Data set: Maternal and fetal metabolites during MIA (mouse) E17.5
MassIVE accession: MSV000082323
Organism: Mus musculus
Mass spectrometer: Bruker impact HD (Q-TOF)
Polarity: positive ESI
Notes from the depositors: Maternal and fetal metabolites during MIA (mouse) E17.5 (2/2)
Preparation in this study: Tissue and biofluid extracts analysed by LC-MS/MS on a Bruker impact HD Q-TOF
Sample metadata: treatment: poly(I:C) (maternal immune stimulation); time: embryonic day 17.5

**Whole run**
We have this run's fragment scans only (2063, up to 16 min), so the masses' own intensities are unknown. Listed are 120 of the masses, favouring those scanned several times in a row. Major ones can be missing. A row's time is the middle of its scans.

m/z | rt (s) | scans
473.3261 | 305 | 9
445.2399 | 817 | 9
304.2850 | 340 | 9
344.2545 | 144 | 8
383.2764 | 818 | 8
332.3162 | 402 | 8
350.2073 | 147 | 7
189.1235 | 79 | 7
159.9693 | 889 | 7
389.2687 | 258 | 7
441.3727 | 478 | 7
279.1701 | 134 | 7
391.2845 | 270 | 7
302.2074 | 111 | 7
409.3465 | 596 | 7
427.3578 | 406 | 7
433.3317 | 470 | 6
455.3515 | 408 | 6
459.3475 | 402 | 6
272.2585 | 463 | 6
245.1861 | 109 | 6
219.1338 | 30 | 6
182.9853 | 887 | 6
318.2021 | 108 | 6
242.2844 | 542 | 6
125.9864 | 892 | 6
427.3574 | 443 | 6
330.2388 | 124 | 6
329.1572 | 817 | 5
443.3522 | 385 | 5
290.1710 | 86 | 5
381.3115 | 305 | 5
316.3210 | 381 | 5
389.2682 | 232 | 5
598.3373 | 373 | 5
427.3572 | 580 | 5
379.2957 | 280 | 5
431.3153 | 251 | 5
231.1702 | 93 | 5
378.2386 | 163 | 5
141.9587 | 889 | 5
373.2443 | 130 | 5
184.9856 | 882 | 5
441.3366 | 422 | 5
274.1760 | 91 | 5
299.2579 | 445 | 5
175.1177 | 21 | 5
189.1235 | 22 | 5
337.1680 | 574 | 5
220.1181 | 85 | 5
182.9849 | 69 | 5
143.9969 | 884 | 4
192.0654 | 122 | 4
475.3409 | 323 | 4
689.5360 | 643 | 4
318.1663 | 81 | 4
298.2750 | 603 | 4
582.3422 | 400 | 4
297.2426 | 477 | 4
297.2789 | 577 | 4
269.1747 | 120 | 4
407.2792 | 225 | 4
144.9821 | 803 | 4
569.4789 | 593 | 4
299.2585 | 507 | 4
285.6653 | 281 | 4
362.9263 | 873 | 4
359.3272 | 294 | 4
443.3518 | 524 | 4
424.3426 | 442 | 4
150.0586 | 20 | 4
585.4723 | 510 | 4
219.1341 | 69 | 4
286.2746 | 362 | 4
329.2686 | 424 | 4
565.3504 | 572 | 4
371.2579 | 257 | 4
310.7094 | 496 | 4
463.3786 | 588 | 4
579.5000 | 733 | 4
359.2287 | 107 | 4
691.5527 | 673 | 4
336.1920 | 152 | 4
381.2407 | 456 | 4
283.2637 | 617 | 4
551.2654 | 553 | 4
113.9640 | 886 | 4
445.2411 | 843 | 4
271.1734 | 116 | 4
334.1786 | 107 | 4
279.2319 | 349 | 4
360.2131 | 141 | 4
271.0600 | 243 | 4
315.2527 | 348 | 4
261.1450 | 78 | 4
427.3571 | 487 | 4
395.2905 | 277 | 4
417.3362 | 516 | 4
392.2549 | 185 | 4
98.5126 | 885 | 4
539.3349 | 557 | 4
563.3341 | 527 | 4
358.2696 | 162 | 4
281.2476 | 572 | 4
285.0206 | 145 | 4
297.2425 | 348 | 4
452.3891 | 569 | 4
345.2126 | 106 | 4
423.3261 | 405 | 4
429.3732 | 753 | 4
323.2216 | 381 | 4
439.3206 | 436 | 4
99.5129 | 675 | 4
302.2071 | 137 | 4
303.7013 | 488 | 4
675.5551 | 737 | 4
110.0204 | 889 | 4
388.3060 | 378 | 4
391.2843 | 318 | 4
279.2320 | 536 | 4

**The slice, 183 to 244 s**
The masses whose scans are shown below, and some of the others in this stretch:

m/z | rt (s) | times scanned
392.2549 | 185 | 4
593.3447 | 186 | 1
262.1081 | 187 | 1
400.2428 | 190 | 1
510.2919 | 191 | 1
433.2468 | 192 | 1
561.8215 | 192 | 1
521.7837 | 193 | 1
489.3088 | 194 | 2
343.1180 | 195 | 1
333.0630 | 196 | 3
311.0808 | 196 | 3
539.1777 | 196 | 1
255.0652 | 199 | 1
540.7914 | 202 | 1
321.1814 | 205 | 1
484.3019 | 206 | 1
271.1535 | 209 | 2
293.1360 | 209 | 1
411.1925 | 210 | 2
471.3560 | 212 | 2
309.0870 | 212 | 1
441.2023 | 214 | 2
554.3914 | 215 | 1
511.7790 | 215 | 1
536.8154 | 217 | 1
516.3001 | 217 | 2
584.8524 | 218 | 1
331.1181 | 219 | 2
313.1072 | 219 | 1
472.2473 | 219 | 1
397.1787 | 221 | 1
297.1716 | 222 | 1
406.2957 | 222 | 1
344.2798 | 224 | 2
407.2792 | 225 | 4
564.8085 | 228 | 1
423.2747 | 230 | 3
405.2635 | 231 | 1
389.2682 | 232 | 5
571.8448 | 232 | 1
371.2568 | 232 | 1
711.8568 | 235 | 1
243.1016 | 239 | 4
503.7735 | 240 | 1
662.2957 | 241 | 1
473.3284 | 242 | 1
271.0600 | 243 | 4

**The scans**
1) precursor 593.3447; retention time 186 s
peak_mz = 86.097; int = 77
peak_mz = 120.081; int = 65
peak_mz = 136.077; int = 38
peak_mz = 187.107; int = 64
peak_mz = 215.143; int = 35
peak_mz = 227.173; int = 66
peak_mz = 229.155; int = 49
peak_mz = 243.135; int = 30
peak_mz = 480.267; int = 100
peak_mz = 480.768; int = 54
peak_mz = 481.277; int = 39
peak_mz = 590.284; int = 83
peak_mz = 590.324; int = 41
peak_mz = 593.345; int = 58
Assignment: Low-mass fragments fit 136.077 C8H10NO+, 120.081 C8H10N+, 86.097 C5H12N+. Possible markers: 136.077 (tyrosine immonium), 120.081 (phenylalanine immonium), 86.097 (leucine or isoleucine immonium).

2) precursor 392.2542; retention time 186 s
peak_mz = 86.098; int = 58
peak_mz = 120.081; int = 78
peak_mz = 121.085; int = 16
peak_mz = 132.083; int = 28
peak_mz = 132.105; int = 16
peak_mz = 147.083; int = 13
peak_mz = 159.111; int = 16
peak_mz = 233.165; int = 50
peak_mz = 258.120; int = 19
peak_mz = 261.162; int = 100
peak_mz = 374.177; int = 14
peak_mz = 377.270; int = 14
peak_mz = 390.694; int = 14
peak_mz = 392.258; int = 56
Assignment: Ion C21H34N3O4+, likely [M+H]+ of C21H33N3O4; structure open. Estimated probability 0.82.
Candidates for C21H33N3O4 [M+H]+, with the chance of each: Phe-Leu-Leu, CC(C)CC(NC(=O)C(CC(C)C)NC(=O)C(N)Cc1ccccc1)C(=O)O: 0.15; Phe-Ile-Leu, CCC(C)C(NC(=O)C(N)Cc1ccccc1)C(=O)NC(CC(C)C)C(=O)O: 0.14; Leu-Phe-Leu, CC(C)CC(N)C(=O)NC(Cc1ccccc1)C(=O)NC(CC(C)C)C(=O)O: 0.06; Phe-Leu-Ile, CCC(C)C(NC(=O)C(CC(C)C)NC(=O)C(N)Cc1ccccc1)C(=O)O: 0.05; Phe-Ile-Ile, CCC(C)C(NC(=O)C(NC(=O)C(N)Cc1ccccc1)C(C)CC)C(=O)O: 0.04; other: 0.56
Fragment ions: 86.098: C5H12N+; 120.081: C8H10N+; 233.165: C14H21N2O+; 261.162: C20H21+; 392.258: C21H34N3O4+ (precursor)

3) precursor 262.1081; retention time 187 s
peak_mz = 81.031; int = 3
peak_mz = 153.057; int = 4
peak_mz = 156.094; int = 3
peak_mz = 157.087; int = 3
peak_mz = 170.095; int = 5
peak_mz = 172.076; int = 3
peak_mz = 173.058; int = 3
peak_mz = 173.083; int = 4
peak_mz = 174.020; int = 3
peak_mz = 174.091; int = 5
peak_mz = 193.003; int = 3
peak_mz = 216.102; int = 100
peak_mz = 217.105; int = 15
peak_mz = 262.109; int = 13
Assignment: Ion C14H16NO4+, likely [M+H]+ of C14H15NO4; structure open. Estimated probability 0.84.
Fragment ions: 174.091: C11H12NO+ (loss of C3H4O3); 216.102: C13H14NO2+ (loss of CH2O2); 262.109: C14H16NO4+ (precursor)

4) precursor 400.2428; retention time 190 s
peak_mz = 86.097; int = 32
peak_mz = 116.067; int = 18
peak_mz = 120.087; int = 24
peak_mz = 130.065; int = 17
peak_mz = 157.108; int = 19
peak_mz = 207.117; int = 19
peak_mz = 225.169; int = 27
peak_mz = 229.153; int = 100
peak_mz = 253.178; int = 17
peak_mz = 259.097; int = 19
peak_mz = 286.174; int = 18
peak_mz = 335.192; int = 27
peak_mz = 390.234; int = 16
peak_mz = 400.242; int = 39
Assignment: Low-mass fragments fit 130.065 C9H8N+, 86.097 C5H12N+. Possible markers: 130.065 (indole methylene), 86.097 (leucine or isoleucine immonium).

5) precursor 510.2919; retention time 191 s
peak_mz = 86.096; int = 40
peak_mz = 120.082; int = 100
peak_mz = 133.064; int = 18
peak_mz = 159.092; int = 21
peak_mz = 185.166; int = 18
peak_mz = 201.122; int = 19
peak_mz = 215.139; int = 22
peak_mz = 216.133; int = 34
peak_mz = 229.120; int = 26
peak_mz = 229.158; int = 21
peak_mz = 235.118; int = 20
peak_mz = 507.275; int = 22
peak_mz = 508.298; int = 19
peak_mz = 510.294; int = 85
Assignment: Low-mass fragments fit 120.082 C8H10N+, 86.096 C5H12N+. Possible markers: 120.082 (phenylalanine immonium), 86.096 (leucine or isoleucine immonium).

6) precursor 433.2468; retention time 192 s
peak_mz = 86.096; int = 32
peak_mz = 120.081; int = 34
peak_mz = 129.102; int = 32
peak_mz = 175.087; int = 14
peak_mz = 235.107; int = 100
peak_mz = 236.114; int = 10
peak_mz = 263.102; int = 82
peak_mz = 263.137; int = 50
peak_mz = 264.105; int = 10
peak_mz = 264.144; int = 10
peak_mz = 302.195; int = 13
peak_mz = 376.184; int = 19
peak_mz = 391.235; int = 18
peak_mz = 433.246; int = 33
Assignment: Precursor loses C2H2O to 391.235. Low-mass fragments fit 120.081 C8H10N+, 86.096 C5H12N+. Possible markers: 120.081 (phenylalanine immonium), 86.096 (leucine or isoleucine immonium).

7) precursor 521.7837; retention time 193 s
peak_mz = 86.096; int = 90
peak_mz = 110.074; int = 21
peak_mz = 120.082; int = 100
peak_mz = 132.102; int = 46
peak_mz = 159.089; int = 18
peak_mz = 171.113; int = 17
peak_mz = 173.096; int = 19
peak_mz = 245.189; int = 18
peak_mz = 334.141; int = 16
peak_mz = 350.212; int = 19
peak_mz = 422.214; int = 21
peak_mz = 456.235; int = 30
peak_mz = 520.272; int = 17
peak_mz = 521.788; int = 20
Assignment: Low-mass fragments fit 120.082 C8H10N+, 86.096 C5H12N+. Possible markers: 120.082 (phenylalanine immonium), 86.096 (leucine or isoleucine immonium).

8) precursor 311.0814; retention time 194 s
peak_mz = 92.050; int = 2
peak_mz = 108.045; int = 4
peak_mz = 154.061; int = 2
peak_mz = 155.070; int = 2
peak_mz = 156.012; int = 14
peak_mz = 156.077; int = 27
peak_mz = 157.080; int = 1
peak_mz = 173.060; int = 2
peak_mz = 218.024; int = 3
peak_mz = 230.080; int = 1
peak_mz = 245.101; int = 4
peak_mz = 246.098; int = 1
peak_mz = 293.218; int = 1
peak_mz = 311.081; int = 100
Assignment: C12H14N4O4S, seen as [M+H]+. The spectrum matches Sulfadimethoxine, COc1cc(NS(=O)(=O)c2ccc(N)cc2)nc(OC)n1 (MSI level 2). The spectrum does not separate it from Sulfadoxine (COc1ncnc(NS(=O)(=O)c2ccc(N)cc2)c1OC). Belongs to Benzene and substituted derivatives.
Fragment ions: 92.050: C6H6N+; 108.045: C6H6NO+; 154.061: C6H8N3O2+; 155.070: C8H11O3+; 156.012: C6H6NO2S+; 156.077: C6H10N3O2+; 218.024: C6H8N3O4S+ (loss of C6H7N); 311.081: C12H15N4O4S+ (precursor)

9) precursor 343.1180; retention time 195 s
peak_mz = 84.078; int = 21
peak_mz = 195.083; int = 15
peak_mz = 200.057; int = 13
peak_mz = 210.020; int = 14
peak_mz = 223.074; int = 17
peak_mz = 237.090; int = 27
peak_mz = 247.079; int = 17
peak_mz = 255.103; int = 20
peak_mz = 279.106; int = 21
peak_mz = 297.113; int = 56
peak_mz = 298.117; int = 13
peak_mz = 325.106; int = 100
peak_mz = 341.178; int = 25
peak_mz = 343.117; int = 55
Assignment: Ion C19H19O6+, likely [M+H]+ of C19H18O6; structure open.

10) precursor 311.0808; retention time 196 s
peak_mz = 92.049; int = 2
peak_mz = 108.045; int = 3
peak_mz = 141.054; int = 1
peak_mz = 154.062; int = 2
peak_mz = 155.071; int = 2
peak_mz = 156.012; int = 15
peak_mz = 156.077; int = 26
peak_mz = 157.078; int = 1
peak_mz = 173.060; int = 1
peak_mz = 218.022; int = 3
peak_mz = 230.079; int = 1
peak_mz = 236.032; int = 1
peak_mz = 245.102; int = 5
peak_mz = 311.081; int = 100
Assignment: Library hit: Sulfadimethoxine; C12H14N4O4S; [M+H]+; O=S(=O)(Nc1cc(OC)nc(OC)n1)c1ccc(N)cc1. The isomer Sulfadoxine (COc1ncnc(NS(=O)(=O)c2ccc(N)cc2)c1OC) fits about as well. (Benzene and substituted derivatives).
Fragment ions: 92.049: C6H6N+; 108.045: C6H6NO+; 154.062: C6H8N3O2+; 155.071: C8H11O3+; 156.012: C6H6NO2S+; 156.077: C6H10N3O2+; 245.102: C12H13N4O2+ (loss of H2O2S); 311.081: C12H15N4O4S+ (precursor)

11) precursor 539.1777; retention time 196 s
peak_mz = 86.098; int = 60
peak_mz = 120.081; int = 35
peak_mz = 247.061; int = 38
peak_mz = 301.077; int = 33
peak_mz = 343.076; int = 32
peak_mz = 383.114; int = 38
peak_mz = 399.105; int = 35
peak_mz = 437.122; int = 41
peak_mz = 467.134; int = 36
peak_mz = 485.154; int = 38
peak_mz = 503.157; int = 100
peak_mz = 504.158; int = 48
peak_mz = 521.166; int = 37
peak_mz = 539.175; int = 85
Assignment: Precursor loses H2O to 521.166, 2 H2O to 503.157. Low-mass fragments fit 120.081 C8H10N+. Possible markers: 120.081 (phenylalanine immonium).

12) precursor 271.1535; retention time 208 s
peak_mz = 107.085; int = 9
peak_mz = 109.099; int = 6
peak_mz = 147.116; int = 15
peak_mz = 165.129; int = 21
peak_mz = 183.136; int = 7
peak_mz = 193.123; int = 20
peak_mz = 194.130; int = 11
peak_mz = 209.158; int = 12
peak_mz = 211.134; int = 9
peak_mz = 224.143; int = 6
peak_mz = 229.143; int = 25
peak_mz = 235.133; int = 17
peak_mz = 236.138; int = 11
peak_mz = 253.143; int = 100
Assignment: Ion C14H23O5+, likely [M+H]+ of C14H22O5; structure open. Estimated probability 0.89.
Fragment ions: 107.085: C8H11+; 147.116: C11H15+; 193.123: C12H17O2+ (loss of C2H6O3); 211.134: C12H19O3+ (loss of C2H4O2); 229.143: C12H21O4+ (loss of C2H2O); 235.133: C14H19O3+ (loss of 2 H2O); 253.143: C14H21O4+ (loss of H2O)

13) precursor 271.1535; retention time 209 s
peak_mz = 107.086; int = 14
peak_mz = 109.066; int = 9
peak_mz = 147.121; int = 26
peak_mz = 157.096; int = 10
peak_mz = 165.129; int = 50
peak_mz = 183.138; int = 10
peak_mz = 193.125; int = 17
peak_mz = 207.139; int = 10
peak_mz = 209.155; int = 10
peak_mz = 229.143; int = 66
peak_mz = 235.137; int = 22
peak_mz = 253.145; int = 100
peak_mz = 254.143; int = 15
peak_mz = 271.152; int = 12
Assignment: Precursor loses C2H2O to 229.143, CH2O2 + H2O to 207.139. Low-mass fragments fit 109.066 C7H9O+, 107.086 C8H11+.

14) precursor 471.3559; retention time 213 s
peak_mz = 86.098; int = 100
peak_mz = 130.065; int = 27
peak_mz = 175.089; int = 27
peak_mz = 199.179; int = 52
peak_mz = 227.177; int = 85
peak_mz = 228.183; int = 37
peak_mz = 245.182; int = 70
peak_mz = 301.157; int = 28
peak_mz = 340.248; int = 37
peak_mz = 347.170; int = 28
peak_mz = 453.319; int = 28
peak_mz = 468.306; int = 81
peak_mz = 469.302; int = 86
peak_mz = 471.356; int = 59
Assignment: Low-mass fragments fit 86.098 C5H12N+. Possible markers: 86.098 (leucine or isoleucine immonium).

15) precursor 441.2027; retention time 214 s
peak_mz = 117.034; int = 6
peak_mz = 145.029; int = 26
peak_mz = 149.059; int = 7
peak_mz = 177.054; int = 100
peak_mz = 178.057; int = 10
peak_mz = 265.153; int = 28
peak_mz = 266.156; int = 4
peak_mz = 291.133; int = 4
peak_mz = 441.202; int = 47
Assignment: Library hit: Diferuloyl putrescine; C24H28N2O6; [M+H]+; COc1cc(C=CC(=O)NCCCCNC(=O)C=Cc2ccc(O)c(OC)c2)ccc1O. (Benzenoids > Phenols).
Fragment ions: 117.034: C8H5O+; 145.029: C9H5O2+; 149.059: C9H9O2+ (piece *C=Cc1ccc(O)c(OC)c1); 177.054: C10H9O3+ feruloyl acylium; 265.153: C14H21N2O3+ (piece *NCCCCNC(=O)C=Cc1ccc(O)c(OC)c1); 441.202: C24H29N2O6+ (precursor)

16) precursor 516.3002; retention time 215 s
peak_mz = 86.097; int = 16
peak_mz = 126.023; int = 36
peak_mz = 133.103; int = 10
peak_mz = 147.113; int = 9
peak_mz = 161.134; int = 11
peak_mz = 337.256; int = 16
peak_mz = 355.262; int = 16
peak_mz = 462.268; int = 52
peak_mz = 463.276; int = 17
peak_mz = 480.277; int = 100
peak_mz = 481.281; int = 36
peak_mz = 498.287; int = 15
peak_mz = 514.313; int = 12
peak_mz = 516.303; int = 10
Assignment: [M+H]+ of C26H45NO7S: taurohyocholic acid, CC(CCC(=O)NCCS(=O)(=O)O)C1CCC2C3C(O)C(O)C4CC(O)CCC4(C)C3CCC12C, or an isomer much like it. Estimated probability 0.91. Class: Steroids and steroid derivatives.
Candidates for C26H45NO7S [M+H]+, with the chance of each: taurohyocholic acid, CC(CCC(=O)NCCS(=O)(=O)O)C1CCC2C3C(O)C(O)C4CC(O)CCC4(C)C3CCC12C: 0.28; CC(CCC(=O)NCCS(=O)(=O)O)C1CCC2C3CC(O)C4CC(O)CCC4(C)C3CC(O)C12C: 0.07; CC(CCC(=O)NCCS(=O)(=O)O)C1CCC2C3(O)CCC4CC(O)CCC4(C)C3CC(O)C12C: 0.05; other: 0.60
Fragment ions: 86.097: C5H12N+; 126.023: C2H8NO3S+; 161.134: C12H17+; 337.256: C21H37OS+; 355.262: C24H35O2+; 462.268: C26H40NO4S+ (loss of 3 H2O); 480.277: C26H42NO5S+ (loss of 2 H2O); 498.287: C26H44NO6S+ (loss of H2O); 516.303: C26H46NO7S+ (precursor)

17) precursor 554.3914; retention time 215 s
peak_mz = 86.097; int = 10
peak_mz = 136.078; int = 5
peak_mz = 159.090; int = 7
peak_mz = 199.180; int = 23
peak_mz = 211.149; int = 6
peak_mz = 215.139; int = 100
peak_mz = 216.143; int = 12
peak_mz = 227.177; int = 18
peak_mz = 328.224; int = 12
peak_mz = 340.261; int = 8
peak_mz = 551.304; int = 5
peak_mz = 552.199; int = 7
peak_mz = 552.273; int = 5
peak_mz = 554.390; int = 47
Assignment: Ion C28H52N5O6+, likely [M+H]+ of C28H51N5O6; structure open. Estimated probability 0.83. Class: Polypeptides.
Fragment ions: 86.097: C5H12N+; 199.180: C11H23N2O+; 211.149: C16H19+; 215.139: C10H19N2O3+; 227.177: C12H23N2O2+; 328.224: C16H30N3O4+; 340.261: C18H34N3O3+; 554.390: C28H52N5O6+ (precursor)

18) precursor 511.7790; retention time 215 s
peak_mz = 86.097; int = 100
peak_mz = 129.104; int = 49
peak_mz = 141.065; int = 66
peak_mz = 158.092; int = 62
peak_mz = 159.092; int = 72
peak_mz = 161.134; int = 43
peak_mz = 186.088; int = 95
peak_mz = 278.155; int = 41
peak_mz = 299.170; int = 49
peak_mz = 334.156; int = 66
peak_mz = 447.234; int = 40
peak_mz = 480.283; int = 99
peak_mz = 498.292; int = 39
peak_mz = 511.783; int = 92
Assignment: Low-mass fragments fit 86.097 C5H12N+. Possible markers: 86.097 (leucine or isoleucine immonium).

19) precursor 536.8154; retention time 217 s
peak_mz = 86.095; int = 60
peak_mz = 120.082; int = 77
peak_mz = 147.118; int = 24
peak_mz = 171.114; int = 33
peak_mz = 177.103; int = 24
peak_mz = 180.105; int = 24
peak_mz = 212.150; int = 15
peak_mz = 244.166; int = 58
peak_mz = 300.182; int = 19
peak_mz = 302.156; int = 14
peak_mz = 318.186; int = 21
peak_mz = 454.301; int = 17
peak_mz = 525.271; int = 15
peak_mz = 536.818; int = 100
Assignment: Low-mass fragments fit 147.118 C11H15+, 120.082 C8H10N+, 86.095 C5H12N+. Possible markers: 120.082 (phenylalanine immonium), 86.095 (leucine or isoleucine immonium).

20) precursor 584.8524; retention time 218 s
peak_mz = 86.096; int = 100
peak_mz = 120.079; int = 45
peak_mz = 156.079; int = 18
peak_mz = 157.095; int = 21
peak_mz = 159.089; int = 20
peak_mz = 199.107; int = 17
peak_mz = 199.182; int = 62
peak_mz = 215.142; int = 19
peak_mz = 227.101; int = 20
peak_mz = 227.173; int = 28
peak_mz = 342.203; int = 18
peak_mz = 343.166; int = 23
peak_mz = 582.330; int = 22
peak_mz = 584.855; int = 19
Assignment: Low-mass fragments fit 86.096 C5H12N+. Possible markers: 86.096 (leucine or isoleucine immonium).

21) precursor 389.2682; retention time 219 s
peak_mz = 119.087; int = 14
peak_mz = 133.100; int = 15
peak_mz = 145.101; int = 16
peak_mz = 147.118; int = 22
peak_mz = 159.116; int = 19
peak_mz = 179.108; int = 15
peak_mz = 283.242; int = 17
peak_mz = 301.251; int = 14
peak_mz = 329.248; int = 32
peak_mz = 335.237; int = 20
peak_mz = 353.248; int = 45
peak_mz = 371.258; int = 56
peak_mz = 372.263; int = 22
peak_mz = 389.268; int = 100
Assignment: Composition C24H37O4+; not identified further. Estimated probability 1.00.
Candidates for C24H36O4 [M+H]+, with the chance of each: 3,12-Diketocholanic acid, CC(CCC(=O)O)C1CCC2C3CCC4CC(=O)CCC4(C)C3CC(=O)C12C: 0.13; CC(C=CC(=O)O)C1CCC2C3C(=O)CC4CC(O)CCC4(C)C3CCC12C: 0.04; other: 0.83
Fragment ions: 133.100: C10H13+; 145.101: C11H13+; 147.118: C11H15+; 159.116: C12H15+; 179.108: C11H15O2+; 283.242: C21H31+; 301.251: C21H33O+ (loss of C3H4O3); 329.248: C22H33O2+ (loss of C2H4O2); 335.237: C24H31O+ (loss of 3 H2O); 353.248: C24H33O2+ (loss of 2 H2O); 371.258: C24H35O3+ (loss of H2O); 389.268: C24H37O4+ (precursor)

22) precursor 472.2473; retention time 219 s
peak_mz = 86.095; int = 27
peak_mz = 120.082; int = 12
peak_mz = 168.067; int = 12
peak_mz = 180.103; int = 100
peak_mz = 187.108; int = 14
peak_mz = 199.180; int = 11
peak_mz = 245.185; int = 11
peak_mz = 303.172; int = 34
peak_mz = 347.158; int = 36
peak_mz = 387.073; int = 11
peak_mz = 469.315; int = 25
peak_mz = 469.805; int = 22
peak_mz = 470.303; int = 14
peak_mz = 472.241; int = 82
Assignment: Low-mass fragments fit 120.082 C8H10N+, 86.095 C5H12N+.

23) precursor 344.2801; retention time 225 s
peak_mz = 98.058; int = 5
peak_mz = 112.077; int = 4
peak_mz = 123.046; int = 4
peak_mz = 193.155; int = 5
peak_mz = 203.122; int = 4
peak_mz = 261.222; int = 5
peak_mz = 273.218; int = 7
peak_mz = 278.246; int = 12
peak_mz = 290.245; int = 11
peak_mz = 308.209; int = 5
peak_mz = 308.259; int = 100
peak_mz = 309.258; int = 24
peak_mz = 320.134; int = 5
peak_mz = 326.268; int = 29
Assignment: Composition C19H38NO4+; not identified further. Estimated probability 1.00.
Fragment ions: 112.077: C6H10NO+; 261.222: C18H29O+; 278.246: C18H32NO+; 308.259: C19H34NO2+ (loss of 2 H2O); 326.268: C19H36NO3+ (loss of H2O)

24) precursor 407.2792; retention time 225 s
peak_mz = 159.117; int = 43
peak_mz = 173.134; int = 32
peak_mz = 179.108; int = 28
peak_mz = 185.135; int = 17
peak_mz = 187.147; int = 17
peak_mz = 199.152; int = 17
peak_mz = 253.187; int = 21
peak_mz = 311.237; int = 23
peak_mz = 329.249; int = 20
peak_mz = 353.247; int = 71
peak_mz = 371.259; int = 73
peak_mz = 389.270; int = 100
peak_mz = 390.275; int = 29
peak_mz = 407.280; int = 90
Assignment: Level 4: C24H39O5+.
Fragment ions: 159.117: C12H15+; 173.134: C13H17+; 179.108: C11H15O2+; 187.147: C14H19+; 311.237: C22H31O+; 329.249: C22H33O2+ (loss of C2H6O3); 353.247: C24H33O2+ (loss of 3 H2O); 371.259: C24H35O3+ (loss of 2 H2O); 389.270: C24H37O4+ (loss of H2O); 407.280: C24H39O5+ (precursor)

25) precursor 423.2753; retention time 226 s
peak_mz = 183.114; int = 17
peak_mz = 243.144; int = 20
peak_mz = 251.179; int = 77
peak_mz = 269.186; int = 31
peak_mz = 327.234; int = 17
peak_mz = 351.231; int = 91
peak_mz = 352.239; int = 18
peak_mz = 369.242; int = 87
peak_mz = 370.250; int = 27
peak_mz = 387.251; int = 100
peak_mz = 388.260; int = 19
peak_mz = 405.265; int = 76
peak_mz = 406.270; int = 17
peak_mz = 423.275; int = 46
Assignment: Composition C24H39O6+; not identified further. Estimated probability 0.98.
Fragment ions: 327.234: C22H31O2+; 351.231: C24H31O2+; 369.242: C24H33O3+ (loss of 3 H2O); 387.251: C24H35O4+ (loss of 2 H2O); 405.265: C24H37O5+ (loss of H2O); 423.275: C24H39O6+ (precursor)

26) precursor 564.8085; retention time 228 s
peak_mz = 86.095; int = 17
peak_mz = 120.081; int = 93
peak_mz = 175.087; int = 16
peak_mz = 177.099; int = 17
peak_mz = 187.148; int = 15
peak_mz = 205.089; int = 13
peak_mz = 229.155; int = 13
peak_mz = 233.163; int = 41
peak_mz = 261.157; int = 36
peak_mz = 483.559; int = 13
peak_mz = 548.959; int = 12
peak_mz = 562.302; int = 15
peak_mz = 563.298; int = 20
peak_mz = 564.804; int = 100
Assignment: Low-mass fragments fit 120.081 C8H10N+. Possible markers: 120.081 (phenylalanine immonium).

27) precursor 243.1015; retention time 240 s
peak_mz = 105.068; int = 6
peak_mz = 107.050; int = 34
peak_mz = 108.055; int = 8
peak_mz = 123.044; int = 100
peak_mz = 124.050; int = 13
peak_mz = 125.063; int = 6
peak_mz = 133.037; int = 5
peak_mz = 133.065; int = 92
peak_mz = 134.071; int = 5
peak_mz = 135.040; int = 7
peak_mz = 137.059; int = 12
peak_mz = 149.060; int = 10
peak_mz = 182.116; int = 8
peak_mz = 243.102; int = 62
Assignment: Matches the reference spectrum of Equol. Formula C15H14O3, ion [M+H]+, structure Oc1ccc(C2COc3cc(O)ccc3C2)cc1. Belongs to Isoflavonoids.
Fragment ions: 107.050: C7H7O+ hydroxybenzyl; 123.044: C7H7O2+; 133.065: C9H9O+; 137.059: C8H9O2+; 149.060: C9H9O2+ (piece *C1COc2cc(O)ccc2C1); 243.102: C15H15O3+ (precursor)

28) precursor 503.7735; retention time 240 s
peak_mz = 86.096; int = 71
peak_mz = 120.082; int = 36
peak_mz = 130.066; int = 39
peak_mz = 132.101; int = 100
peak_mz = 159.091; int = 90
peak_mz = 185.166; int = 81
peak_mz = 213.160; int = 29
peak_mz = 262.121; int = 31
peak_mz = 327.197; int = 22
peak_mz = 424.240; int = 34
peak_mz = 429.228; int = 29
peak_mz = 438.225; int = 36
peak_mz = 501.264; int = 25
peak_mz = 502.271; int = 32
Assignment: Low-mass fragments fit 130.066 C9H8N+, 120.082 C8H10N+, 86.096 C5H12N+. Possible markers: 130.066 (indole methylene), 120.082 (phenylalanine immonium), 86.096 (leucine or isoleucine immonium).

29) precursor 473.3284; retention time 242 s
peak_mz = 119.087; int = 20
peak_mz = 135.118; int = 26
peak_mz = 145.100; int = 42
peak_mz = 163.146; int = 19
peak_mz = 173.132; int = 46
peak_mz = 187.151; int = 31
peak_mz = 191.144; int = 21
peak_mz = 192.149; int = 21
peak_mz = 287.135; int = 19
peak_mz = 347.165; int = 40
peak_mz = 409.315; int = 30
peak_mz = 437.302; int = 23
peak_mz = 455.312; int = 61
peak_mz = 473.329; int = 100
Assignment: Precursor loses CH2O2 + H2O to 409.315. Low-mass fragments fit 135.118 C10H15+.

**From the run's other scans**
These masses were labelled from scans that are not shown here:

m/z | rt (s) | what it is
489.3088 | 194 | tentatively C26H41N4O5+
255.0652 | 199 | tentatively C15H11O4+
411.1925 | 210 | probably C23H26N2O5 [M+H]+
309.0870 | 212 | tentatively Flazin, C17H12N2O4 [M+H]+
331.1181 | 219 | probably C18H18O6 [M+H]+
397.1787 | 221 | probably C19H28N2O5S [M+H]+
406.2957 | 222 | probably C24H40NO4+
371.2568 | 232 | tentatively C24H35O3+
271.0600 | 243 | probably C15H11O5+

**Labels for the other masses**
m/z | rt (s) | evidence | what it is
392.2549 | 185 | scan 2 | probably C21H33N3O4 [M+H]+
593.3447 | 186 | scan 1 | unknown
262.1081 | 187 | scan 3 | probably C14H15NO4 [M+H]+
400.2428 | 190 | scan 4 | unknown
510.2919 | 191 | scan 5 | unknown
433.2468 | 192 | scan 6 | unknown
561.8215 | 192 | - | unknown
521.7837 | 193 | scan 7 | unknown
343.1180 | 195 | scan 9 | probably C19H18O6 [M+H]+
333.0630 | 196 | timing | probably [M+Na]+ of the molecule that gives 311.0808 (putatively Sulfadimethoxine or an isomer), often an added standard
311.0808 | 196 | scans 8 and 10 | putatively Sulfadimethoxine or an isomer, C12H14N4O4S [M+H]+, often an added standard
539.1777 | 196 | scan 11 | unknown
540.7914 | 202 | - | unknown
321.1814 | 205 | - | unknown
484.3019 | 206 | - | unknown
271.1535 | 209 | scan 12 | probably C14H22O5 [M+H]+
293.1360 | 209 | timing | probably [M+Na]+ of the molecule that gives 271.1535 (C14H22O5)
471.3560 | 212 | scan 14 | unknown
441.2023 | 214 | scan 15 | putatively Diferuloyl putrescine, C24H28N2O6 [M+H]+
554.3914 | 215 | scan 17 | probably C28H51N5O6 [M+H]+
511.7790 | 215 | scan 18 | unknown
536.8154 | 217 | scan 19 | unknown
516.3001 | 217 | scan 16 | taurohyocholic acid or an isomer, C26H45NO7S [M+H]+
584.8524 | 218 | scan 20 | unknown
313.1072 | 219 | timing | probably [M+H-H2O]+ of the molecule that gives 331.1181 (C18H18O6)
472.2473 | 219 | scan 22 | unknown
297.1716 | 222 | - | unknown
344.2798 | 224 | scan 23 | C19H38NO4+
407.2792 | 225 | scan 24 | C24H39O5+
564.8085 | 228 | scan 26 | unknown
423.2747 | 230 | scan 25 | C24H39O6+
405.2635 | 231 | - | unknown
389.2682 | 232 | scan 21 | C24H37O4+
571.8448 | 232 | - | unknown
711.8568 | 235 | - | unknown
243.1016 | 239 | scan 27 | putatively Equol, C15H14O3 [M+H]+
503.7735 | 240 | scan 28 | unknown
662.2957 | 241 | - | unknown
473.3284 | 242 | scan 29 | unknown

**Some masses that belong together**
- At 196 s, 2 masses probably come from one molecule, putatively Sulfadimethoxine or an isomer (C12H14N4O4S), often an added standard: 311.0808 [M+H]+ and 333.0630 [M+Na]+.
- At 209 s, 2 masses probably come from one molecule, C14H22O5: 271.1535 [M+H]+ and 293.1360 [M+Na]+.
- At 219 s, 2 masses probably come from one molecule, C18H18O6: 331.1181 [M+H]+ and 313.1072 [M+H-H2O]+.